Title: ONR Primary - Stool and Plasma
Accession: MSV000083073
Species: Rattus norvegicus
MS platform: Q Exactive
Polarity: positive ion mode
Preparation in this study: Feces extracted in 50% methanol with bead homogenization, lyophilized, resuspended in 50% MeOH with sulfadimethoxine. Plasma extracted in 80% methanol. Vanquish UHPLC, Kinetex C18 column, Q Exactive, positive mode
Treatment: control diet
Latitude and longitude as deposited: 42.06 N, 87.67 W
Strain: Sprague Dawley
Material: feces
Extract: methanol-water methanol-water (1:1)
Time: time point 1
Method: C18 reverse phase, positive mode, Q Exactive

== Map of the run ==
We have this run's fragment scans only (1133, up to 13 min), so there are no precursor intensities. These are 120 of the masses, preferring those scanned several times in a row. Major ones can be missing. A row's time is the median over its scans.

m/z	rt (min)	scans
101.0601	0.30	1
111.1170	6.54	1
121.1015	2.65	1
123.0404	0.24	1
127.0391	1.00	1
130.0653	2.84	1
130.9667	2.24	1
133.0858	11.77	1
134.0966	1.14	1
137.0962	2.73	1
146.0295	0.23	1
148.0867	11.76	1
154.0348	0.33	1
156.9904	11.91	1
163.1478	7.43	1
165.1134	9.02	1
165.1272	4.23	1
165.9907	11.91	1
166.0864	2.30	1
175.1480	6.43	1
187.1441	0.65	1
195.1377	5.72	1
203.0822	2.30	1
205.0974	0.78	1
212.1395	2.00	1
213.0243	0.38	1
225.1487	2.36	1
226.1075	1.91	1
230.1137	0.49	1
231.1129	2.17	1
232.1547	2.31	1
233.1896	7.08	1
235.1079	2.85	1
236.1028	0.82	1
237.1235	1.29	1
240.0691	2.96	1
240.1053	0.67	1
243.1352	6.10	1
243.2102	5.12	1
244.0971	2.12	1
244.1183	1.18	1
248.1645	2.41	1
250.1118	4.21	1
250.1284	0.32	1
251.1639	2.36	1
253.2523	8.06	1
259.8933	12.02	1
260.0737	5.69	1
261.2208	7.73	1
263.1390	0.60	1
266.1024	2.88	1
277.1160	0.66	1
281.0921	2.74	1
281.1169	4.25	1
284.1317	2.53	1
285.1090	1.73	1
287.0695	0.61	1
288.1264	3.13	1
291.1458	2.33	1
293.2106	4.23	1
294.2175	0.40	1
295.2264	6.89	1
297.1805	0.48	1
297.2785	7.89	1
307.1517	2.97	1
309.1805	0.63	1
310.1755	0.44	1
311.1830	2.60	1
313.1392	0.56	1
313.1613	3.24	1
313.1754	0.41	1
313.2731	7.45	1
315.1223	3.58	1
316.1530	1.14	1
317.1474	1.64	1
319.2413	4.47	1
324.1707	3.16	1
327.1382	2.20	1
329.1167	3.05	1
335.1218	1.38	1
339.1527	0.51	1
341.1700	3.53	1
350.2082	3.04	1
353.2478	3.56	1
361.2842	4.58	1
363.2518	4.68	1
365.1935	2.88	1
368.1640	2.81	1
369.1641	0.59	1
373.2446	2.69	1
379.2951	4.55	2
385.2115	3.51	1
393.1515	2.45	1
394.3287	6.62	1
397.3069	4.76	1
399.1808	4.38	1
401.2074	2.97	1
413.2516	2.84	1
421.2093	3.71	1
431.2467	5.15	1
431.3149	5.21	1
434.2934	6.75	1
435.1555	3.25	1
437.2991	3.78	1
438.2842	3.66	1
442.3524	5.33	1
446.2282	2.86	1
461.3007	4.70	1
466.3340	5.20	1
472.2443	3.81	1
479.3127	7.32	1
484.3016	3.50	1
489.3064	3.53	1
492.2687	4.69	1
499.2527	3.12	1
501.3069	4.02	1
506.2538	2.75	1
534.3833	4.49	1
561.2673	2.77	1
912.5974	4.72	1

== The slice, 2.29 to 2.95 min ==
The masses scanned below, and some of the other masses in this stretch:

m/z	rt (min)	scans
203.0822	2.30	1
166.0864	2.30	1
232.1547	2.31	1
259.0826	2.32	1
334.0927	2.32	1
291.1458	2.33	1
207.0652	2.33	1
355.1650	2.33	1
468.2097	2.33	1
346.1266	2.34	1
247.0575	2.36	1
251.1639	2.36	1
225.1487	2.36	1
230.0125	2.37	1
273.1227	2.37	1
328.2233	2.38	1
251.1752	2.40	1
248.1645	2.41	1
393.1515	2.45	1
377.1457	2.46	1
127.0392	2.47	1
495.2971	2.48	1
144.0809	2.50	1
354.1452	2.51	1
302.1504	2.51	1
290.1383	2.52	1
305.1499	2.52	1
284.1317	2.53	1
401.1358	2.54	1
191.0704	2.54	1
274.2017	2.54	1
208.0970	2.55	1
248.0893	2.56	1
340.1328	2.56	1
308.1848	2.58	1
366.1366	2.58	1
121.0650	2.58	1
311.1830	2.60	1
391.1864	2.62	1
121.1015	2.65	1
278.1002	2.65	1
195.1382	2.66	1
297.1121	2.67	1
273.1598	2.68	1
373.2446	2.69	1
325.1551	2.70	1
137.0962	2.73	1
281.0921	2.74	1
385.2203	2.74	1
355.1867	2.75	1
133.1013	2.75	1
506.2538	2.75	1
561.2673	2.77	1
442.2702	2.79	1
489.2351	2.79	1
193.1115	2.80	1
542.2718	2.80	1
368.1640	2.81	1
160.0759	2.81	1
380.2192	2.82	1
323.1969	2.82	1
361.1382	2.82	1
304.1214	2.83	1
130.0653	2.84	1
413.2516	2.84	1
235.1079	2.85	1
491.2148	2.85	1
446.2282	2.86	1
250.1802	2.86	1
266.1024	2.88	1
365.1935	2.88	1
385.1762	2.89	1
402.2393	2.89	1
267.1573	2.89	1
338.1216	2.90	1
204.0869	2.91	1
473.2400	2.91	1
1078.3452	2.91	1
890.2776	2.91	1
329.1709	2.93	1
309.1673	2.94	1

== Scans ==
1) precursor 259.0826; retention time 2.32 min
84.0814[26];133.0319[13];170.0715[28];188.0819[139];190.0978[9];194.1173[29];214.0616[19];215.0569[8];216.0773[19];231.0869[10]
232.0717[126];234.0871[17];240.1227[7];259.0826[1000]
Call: C12H11N4O3+; most likely C12H10N4O3 as [M+H]+. No structure assigned. Class: Pteridines and derivatives. This scan alone may not settle the call.
Peaks:
  259.0826 C12H11N4O3+ (precursor)
  232.0717 C11H10N3O3+ loss of HCN
  216.0773 C11H10N3O2+ loss of HNCO
  215.0569 C10H7N4O2+ loss of C2H4O
  214.0616 C11H8N3O2+ loss of CH3NO
  188.0819 C10H10N3O+ loss of C2HNO2
  170.0715 C10H8N3+ loss of C2H3NO3
Structure candidates for C12H10N4O3 [M+H]+, most likely first:
  8-methoxy-7-methyl-1H-benzo[g]pteridine-2,4-dione, COc1cc2nc3[nH]c(=O)[nH]c(=O)c3nc2cc1C (0.09)
  11-hydroxylumichrome, Cc1cc2nc3[nH]c(=O)[nH]c(=O)c3nc2cc1CO (0.06)
  not listed (0.85)

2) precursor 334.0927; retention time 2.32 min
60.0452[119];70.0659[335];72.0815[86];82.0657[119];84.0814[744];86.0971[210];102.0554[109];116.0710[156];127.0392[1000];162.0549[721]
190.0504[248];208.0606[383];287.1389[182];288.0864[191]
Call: Tentative formulas, best first: C16H16NO7+ 0.73. The first would be C16H15NO7 as [M+H]+. Under C16H16NO7+: assigned product ions: 288.0864 C15H14NO5+, 208.0606 C10H10NO4+, 190.0504 C10H8NO3+, 162.0549 C9H8NO2+, 127.0392 C6H7O3+, 116.0710 C5H10NO2+, 102.0554 C4H8NO2+, 84.0814 C5H10N+, 82.0657 C5H8N+, 72.0815 C4H10N+, 70.0659 C4H8N+, 60.0452 C2H6NO+. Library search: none.

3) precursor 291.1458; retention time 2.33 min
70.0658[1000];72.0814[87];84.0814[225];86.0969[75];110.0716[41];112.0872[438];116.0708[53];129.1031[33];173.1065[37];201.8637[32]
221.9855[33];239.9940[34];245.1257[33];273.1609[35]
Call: Small ions: 116.0708 C5H10NO2+, 112.0872 C5H10N3+, 86.0969 C5H12N+, 84.0814 C5H10N+, 72.0814 C4H10N+, 70.0658 C4H8N+. Tentative formulas, best first: C14H19N4O3+ 0.16. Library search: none.

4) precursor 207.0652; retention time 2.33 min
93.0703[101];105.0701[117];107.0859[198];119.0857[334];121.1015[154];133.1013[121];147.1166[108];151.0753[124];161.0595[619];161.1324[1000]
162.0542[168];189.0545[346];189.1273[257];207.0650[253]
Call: C11H11O4+; most likely C11H10O4 as [M+H]+. No structure assigned.
Peaks:
  207.0650 C11H11O4+ (precursor)
  189.0545 C11H9O3+ loss of H2O
  161.0595 C10H9O2+ loss of CH2O2
  151.0753 C9H11O2+ loss of C2O2
  119.0857 C9H11+ loss of C2O4
  107.0859 C8H11+ loss of C3O4
  105.0701 C8H9+ loss of C3H2O4
  93.0703 C7H9+ loss of C4H2O4

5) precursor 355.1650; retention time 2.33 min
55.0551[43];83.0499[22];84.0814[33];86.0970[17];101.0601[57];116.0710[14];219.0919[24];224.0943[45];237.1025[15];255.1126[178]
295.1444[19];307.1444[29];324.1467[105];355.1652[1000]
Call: Losses from the precursor: C2H4O2 to 295.1444. Tentative formulas, best first: C20H23N2O4+ 0.78. The first would be C20H22N2O4 as [M+H]+. Under C20H23N2O4+: assigned product ions: 307.1444 C19H19N2O2+, 295.1444 C18H19N2O2+, 255.1126 C15H15N2O2+, 237.1025 C15H13N2O+, 219.0919 C15H11N2+, 116.0710 C5H10NO2+, 101.0601 C5H9O2+, 86.0970 C5H12N+, 84.0814 C5H10N+, 83.0499 C5H7O+, 55.0551 C4H7+. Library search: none.

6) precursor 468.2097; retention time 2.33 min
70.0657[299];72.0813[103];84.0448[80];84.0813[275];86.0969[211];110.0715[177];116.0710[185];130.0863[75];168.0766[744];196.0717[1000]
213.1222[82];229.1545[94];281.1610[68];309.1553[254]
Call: C20H30N5O8+; most likely C20H29N5O8 as [M+H]+. No structure assigned.
Peaks:
  281.1610 C13H21N4O3+ loss of C7H9NO5
  229.1545 C11H21N2O3+
  196.0717 C8H10N3O3+
  168.0766 C7H10N3O2+
  130.0863 C6H12NO2+
  116.0710 C5H10NO2+
  110.0715 C5H8N3+
  86.0969 C5H12N+
  84.0813 C5H10N+
  84.0448 C4H6NO+
  72.0813 C4H10N+
  70.0657 C4H8N+

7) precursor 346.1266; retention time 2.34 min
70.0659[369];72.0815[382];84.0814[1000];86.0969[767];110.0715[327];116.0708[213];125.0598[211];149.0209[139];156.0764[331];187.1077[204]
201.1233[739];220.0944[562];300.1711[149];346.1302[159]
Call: Ion formula probably C16H21NNaO6+. This ion alone may not settle the call.
Peaks:
  346.1302 C16H21NNaO6+ (precursor)
  220.0944 C10H15NNaO3+ loss of C6H6O3
  149.0209 C6H6NaO3+ loss of C10H15NO3
  125.0598 C7H9O2+
  116.0708 C5H10NO2+
  86.0969 C5H12N+
  84.0814 C5H10N+
  72.0815 C4H10N+
  70.0659 C4H8N+

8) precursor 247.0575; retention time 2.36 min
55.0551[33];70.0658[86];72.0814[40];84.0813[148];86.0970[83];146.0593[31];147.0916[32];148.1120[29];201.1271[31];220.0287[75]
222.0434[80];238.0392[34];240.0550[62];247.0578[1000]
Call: No formula scored well. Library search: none.

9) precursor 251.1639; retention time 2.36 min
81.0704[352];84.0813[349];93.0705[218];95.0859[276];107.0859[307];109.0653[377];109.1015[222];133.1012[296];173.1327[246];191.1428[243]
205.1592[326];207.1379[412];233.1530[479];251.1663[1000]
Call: Losses from the precursor: H2O to 233.1530, CH2O2 to 205.1592, C2H4O2 to 191.1428. Small ions: 173.1327 C13H17+, 133.1012 C10H13+, 109.1015 C8H13+, 109.0653 C7H9O+, 107.0859 C8H11+, 95.0859 C7H11+, 93.0705 C7H9+, 84.0813 C5H10N+, 81.0704 C6H9+. No formula scored well. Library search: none.

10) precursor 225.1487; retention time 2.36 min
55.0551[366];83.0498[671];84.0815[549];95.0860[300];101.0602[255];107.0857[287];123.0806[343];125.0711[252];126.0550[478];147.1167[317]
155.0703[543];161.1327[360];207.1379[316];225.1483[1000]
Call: Losses from the precursor: H2O to 207.1379, CH2O2 + H2O to 161.1327. Small ions: 161.1327 C12H17+, 155.0703 C8H11O3+, 147.1167 C11H15+, 123.0806 C8H11O+, 107.0857 C8H11+, 101.0602 C5H9O2+, 95.0860 C7H11+, 83.0498 C5H7O+. No formula scored well. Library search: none.

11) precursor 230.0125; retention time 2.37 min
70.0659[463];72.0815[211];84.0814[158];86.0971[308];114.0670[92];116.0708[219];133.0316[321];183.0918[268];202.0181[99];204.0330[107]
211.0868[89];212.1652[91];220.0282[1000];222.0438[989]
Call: No formula scored well. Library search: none.

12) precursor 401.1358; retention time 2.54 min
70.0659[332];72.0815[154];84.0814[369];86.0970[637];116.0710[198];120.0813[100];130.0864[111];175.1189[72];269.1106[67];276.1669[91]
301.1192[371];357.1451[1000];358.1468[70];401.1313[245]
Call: Small ions: 130.0864 C6H12NO2+, 120.0813 C8H10N+, 116.0710 C5H10NO2+, 86.0970 C5H12N+, 84.0814 C5H10N+, 72.0815 C4H10N+. No formula scored well. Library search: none.

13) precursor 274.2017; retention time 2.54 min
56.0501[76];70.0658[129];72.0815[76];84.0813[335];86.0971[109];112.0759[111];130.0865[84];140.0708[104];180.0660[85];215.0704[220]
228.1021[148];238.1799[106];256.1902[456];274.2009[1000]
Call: Ion formula probably C14H28NO4+. This scan alone may not settle the call.
Peaks:
  274.2009 C14H28NO4+ (precursor)
  256.1902 C14H26NO3+ loss of H2O
  238.1799 C14H24NO2+ loss of 2 H2O
  140.0708 C7H10NO2+
  130.0865 C6H12NO2+ loss of C8H16O2
  112.0759 C6H10NO+ loss of C8H18O3
  86.0971 C5H12N+ loss of C9H16O4
  84.0813 C5H10N+ loss of C9H18O4
  72.0815 C4H10N+
  70.0658 C4H8N+
  56.0501 C3H6N+

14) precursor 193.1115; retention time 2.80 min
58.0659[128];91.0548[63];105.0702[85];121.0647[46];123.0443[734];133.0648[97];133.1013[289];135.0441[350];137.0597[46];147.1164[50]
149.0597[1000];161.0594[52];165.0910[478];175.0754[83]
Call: Small ions: 133.1013 C10H13+, 123.0443 C7H7O2+. No formula scored well. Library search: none.

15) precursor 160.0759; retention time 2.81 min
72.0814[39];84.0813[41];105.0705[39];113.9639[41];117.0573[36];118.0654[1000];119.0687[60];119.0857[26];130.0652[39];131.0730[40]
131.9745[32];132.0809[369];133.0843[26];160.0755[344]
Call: The ion is C10H10NO+. Class: Indoles and derivatives. May be an in-source fragment.
Peaks:
  160.0755 C10H10NO+ (precursor)
  132.0809 C9H10N+ loss of CO
  118.0654 C8H8N+ loss of C2H2O

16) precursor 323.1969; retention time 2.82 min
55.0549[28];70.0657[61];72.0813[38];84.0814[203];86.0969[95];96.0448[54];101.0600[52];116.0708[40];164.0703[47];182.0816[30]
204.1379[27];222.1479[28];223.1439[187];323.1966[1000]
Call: Ion formula probably C17H27N2O4+. The call may need more than this one scan.
Peaks:
  323.1966 C17H27N2O4+ (precursor)
  223.1439 C12H19N2O2+ loss of C5H8O2
  204.1379 C13H18NO+ loss of C4H9NO3
  182.0816 C9H12NO3+ loss of C8H15NO
  164.0703 C9H10NO2+ loss of C8H17NO2
  116.0708 C5H10NO2+
  101.0600 C5H9O2+
  96.0448 C5H6NO+
  86.0969 C5H12N+
  84.0814 C5H10N+
  72.0813 C4H10N+
  70.0657 C4H8N+
  55.0549 C4H7+

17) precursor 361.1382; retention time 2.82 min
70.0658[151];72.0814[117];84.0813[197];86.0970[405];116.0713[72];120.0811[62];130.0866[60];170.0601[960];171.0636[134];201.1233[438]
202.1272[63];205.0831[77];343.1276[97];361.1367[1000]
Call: Losses from the precursor: H2O to 343.1276. Small ions: 130.0866 C6H12NO2+, 120.0811 C8H10N+, 116.0713 C5H10NO2+, 86.0970 C5H12N+, 84.0813 C5H10N+, 72.0814 C4H10N+, 70.0658 C4H8N+. No formula scored well. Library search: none.

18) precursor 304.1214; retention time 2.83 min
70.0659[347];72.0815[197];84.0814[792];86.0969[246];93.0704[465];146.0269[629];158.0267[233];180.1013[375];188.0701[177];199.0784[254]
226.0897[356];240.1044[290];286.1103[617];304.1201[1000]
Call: C13H22NO5S+; most likely C13H21NO5S as [M+H]+. No structure assigned. Class: Carboxylic acids and derivatives.
Peaks:
  304.1201 C13H22NO5S+ (precursor)
  286.1103 C13H20NO4S+ loss of H2O
  226.0897 C11H16NO2S+ loss of C2H6O3
  199.0784 C10H15O2S+ loss of C3H7NO3
  188.0701 C11H10NO2+
  180.1013 C10H14NO2+ loss of C3H8O3S
  158.0267 C6H8NO2S+ loss of C7H14O3
  146.0269 C5H8NO2S+ loss of C8H14O3
  93.0704 C7H9+
  86.0969 C5H12N+
  84.0814 C5H10N+
  72.0815 C4H10N+
  70.0659 C4H8N+

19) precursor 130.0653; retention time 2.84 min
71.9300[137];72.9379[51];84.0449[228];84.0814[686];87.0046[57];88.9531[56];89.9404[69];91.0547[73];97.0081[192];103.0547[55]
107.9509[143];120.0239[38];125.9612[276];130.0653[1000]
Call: Ion formula probably C9H8N+. This scan alone may not settle the call. Much of the strong signal is not assigned to this ion.

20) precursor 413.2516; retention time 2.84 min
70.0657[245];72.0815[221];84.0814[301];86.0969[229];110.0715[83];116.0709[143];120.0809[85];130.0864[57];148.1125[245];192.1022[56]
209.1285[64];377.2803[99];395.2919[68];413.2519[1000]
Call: Small ions: 148.1125 C10H14N+, 130.0864 C6H12NO2+, 120.0809 C8H10N+, 116.0709 C5H10NO2+, 110.0715 C5H8N3+, 86.0969 C5H12N+, 84.0814 C5H10N+, 72.0815 C4H10N+, 70.0657 C4H8N+. No formula scored well. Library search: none.

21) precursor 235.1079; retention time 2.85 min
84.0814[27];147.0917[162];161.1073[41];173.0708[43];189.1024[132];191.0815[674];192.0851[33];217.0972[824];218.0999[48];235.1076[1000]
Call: Tentatively 4-(2-hydroxyethyl)-6,7-dimethyl-1H-quinoxaline-2,3-dione, Cc1cc2[nH]c(=O)c(=O)n(CCO)c2cc1C (C12H14N2O3, [M+H]+).
Peaks:
  235.1076 C12H15N2O3+ (precursor)
  217.0972 C12H13N2O2+ loss of H2O
  191.0815 C10H11N2O2+ loss of C2H4O
  189.1024 C11H13N2O+ loss of CH2O2
  173.0708 C10H9N2O+ loss of C2H6O2
  161.1073 C10H13N2+ loss of C2H2O3
  147.0917 C9H11N2+ loss of C3H4O3
Structure candidates for C12H14N2O3 [M+H]+, most likely first:
  4-(2-hydroxyethyl)-6,7-dimethyl-1H-quinoxaline-2,3-dione, Cc1cc2[nH]c(=O)c(=O)n(CCO)c2cc1C (0.56)
  not listed (0.44)

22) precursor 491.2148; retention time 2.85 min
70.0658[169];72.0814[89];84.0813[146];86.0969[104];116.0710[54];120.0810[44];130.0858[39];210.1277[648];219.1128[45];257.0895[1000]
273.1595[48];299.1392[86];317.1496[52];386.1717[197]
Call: Small ions: 116.0710 C5H10NO2+, 86.0969 C5H12N+, 84.0813 C5H10N+, 72.0814 C4H10N+, 70.0658 C4H8N+. No formula scored well. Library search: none.

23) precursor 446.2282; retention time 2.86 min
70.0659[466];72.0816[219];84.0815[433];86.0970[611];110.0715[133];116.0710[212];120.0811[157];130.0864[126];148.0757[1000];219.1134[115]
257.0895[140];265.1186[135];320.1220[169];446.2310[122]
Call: Small ions: 130.0864 C6H12NO2+, 120.0811 C8H10N+, 116.0710 C5H10NO2+, 110.0715 C5H8N3+, 86.0970 C5H12N+, 84.0815 C5H10N+. No formula scored well. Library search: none.

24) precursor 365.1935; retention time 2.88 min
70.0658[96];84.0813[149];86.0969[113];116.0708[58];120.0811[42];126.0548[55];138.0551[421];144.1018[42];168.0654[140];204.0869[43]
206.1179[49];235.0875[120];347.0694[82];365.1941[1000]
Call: Small ions: 144.1018 C7H14NO2+, 138.0551 C7H8NO2+, 126.0548 C6H8NO2+, 120.0811 C8H10N+, 116.0708 C5H10NO2+, 86.0969 C5H12N+, 84.0813 C5H10N+, 70.0658 C4H8N+. No formula scored well. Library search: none.

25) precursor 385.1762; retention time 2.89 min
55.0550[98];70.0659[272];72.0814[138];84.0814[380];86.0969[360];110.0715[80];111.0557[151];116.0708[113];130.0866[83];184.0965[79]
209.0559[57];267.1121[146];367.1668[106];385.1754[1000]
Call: Losses from the precursor: H2O to 367.1668. Small ions: 130.0866 C6H12NO2+, 116.0708 C5H10NO2+, 111.0557 C5H7N2O+, 110.0715 C5H8N3+, 86.0969 C5H12N+, 84.0814 C5H10N+, 72.0814 C4H10N+. No formula scored well. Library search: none.

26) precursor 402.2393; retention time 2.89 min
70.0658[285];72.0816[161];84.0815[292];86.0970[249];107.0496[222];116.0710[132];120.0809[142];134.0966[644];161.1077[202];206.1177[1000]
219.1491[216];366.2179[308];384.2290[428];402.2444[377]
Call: Losses from the precursor: H2O to 384.2290. Tentative formulas, best first: C22H32N3O4+ 0.75. The first would be C22H31N3O4 as [M+H]+. Under C22H32N3O4+: fragment formulas: 384.2290 C22H30N3O3+, 366.2179 C22H28N3O2+, 219.1491 C13H19N2O+, 206.1177 C12H16NO2+, 161.1077 C10H13N2+, 134.0966 C9H12N+, 120.0809 C8H10N+, 116.0710 C5H10NO2+, 107.0496 C7H7O+, 86.0970 C5H12N+, 84.0815 C5H10N+, 72.0816 C4H10N+, 70.0658 C4H8N+. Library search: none.

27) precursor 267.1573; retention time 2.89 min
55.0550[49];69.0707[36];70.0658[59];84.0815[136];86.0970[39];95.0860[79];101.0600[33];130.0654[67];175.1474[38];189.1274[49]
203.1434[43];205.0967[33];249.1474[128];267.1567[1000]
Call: Losses from the precursor: H2O to 249.1474. Small ions: 130.0654 C9H8N+, 101.0600 C5H9O2+, 95.0860 C7H11+, 86.0970 C5H12N+, 84.0815 C5H10N+, 70.0658 C4H8N+. No formula scored well. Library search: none.

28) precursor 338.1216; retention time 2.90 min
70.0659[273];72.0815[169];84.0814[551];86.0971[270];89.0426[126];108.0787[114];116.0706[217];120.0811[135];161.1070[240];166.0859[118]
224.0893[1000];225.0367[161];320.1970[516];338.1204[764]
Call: Small ions: 161.1070 C10H13N2+, 120.0811 C8H10N+, 116.0706 C5H10NO2+, 86.0971 C5H12N+, 84.0814 C5H10N+. No formula scored well. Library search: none.

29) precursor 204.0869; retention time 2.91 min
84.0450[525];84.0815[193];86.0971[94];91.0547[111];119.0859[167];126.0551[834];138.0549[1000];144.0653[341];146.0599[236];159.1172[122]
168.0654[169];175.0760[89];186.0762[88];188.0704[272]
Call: [M+H-H2O]+ of C8H15NO6; probably N-acetylglucosamine, CC(=O)NC1C(O)OC(CO)C(O)C1O or a near isomer.
Peaks:
  186.0762 C8H12NO4+ loss of H2O
  168.0654 C8H10NO3+ loss of 2 H2O
  144.0653 C6H10NO3+ loss of C2H4O2
  138.0549 C7H8NO2+
  126.0551 C6H8NO2+ loss of C2H6O3
  91.0547 C7H7+
  86.0971 C5H12N+ loss of C3H2O5
  84.0815 C5H10N+ loss of C3H4O5
  84.0450 C4H6NO+ loss of C4H8O4
Structure candidates for C8H15NO6 [M+H-H2O]+, most likely first:
  N-acetylglucosamine, CC(=O)NC1C(O)OC(CO)C(O)C1O (0.31)
  N-Acetyl-D-Mannosamine, CC(=O)NC(C=O)C(O)C(O)C(O)CO (0.05)
  not listed (0.64)

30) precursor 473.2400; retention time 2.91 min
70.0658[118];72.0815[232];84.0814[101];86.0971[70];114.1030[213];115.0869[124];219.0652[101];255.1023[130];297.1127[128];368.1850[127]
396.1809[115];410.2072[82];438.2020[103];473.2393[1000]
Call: Small ions: 115.0869 C5H11N2O+, 114.1030 C5H12N3+, 86.0971 C5H12N+, 84.0814 C5H10N+, 70.0658 C4H8N+. No formula scored well. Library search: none.

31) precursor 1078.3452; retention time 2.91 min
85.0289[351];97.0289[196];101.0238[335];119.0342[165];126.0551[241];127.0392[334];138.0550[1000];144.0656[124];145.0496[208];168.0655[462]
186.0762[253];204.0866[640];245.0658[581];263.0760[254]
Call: Small ions: 168.0655 C8H10NO3+, 145.0496 C6H9O4+, 144.0656 C6H10NO3+, 138.0550 C7H8NO2+, 127.0392 C6H7O3+, 126.0551 C6H8NO2+, 119.0342 C4H7O4+, 101.0238 C4H5O3+, 97.0289 C5H5O2+, 85.0289 C4H5O2+. No formula scored well. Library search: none.

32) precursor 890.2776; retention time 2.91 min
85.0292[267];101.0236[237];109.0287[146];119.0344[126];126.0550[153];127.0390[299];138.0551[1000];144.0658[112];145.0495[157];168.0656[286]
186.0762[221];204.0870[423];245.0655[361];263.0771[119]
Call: Small ions: 168.0656 C8H10NO3+, 144.0658 C6H10NO3+, 138.0551 C7H8NO2+, 127.0390 C6H7O3+, 126.0550 C6H8NO2+, 119.0344 C4H7O4+, 109.0287 C6H5O2+, 101.0236 C4H5O3+. No formula scored well. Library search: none.

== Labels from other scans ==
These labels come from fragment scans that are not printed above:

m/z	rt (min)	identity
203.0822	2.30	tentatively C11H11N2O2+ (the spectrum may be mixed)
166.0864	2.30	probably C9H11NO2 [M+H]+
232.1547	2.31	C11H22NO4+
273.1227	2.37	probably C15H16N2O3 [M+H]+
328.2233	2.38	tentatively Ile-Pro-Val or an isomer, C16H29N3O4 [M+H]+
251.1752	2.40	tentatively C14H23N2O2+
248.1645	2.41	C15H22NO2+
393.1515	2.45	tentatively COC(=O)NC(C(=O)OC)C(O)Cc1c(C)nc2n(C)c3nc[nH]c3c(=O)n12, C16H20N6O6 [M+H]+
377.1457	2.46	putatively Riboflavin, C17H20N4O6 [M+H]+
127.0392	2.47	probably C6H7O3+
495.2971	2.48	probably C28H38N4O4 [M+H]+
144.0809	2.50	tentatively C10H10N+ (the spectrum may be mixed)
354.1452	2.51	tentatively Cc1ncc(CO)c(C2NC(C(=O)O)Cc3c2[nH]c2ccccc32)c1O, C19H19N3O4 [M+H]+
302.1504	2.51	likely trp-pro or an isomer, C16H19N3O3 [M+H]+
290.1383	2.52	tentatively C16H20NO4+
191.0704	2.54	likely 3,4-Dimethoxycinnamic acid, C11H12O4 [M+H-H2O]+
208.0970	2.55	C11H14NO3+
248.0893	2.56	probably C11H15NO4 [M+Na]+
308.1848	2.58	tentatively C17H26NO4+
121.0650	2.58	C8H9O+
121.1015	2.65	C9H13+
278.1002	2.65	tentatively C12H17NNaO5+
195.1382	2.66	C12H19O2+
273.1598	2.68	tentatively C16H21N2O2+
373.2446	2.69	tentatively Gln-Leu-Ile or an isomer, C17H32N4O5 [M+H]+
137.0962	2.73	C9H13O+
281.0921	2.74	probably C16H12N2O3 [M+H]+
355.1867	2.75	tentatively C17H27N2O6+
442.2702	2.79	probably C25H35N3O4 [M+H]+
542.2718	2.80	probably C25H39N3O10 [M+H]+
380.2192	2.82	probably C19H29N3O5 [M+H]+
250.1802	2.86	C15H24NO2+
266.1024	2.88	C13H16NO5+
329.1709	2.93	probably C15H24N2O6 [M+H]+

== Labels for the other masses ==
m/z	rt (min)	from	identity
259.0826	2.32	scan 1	probably C12H10N4O3 [M+H]+
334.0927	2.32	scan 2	no label
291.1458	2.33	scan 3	no label
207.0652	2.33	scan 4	probably C11H10O4 [M+H]+
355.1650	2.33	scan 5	no label
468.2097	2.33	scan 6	probably C20H29N5O8 [M+H]+
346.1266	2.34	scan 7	tentatively C16H21NNaO6+
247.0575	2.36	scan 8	no label
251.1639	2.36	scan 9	no label
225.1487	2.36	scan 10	no label
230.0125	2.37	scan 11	no label
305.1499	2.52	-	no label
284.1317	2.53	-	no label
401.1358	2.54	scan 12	no label
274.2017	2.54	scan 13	tentatively C14H28NO4+
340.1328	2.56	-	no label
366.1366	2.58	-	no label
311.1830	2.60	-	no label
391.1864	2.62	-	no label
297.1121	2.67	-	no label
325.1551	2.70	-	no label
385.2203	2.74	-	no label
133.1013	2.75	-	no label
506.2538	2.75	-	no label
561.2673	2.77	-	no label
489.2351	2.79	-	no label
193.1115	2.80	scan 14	no label
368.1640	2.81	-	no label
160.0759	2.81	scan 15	C10H10NO+
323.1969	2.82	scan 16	tentatively C17H27N2O4+
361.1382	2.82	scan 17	no label
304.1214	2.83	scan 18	probably C13H21NO5S [M+H]+
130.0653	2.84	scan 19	tentatively C9H8N+ (the spectrum may be mixed)
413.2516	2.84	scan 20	no label
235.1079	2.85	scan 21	tentatively 4-(2-hydroxyethyl)-6,7-dimethyl-1H-quinoxaline-2,3-dione, C12H14N2O3 [M+H]+
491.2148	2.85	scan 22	no label
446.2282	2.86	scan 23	no label
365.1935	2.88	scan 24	no label
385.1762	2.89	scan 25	no label
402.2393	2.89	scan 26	no label
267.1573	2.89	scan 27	no label
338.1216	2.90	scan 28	no label
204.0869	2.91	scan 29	likely N-acetylglucosamine or an isomer, C8H15NO6 [M+H-H2O]+
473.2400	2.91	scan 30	no label
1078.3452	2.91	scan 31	no label
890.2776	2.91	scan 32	no label
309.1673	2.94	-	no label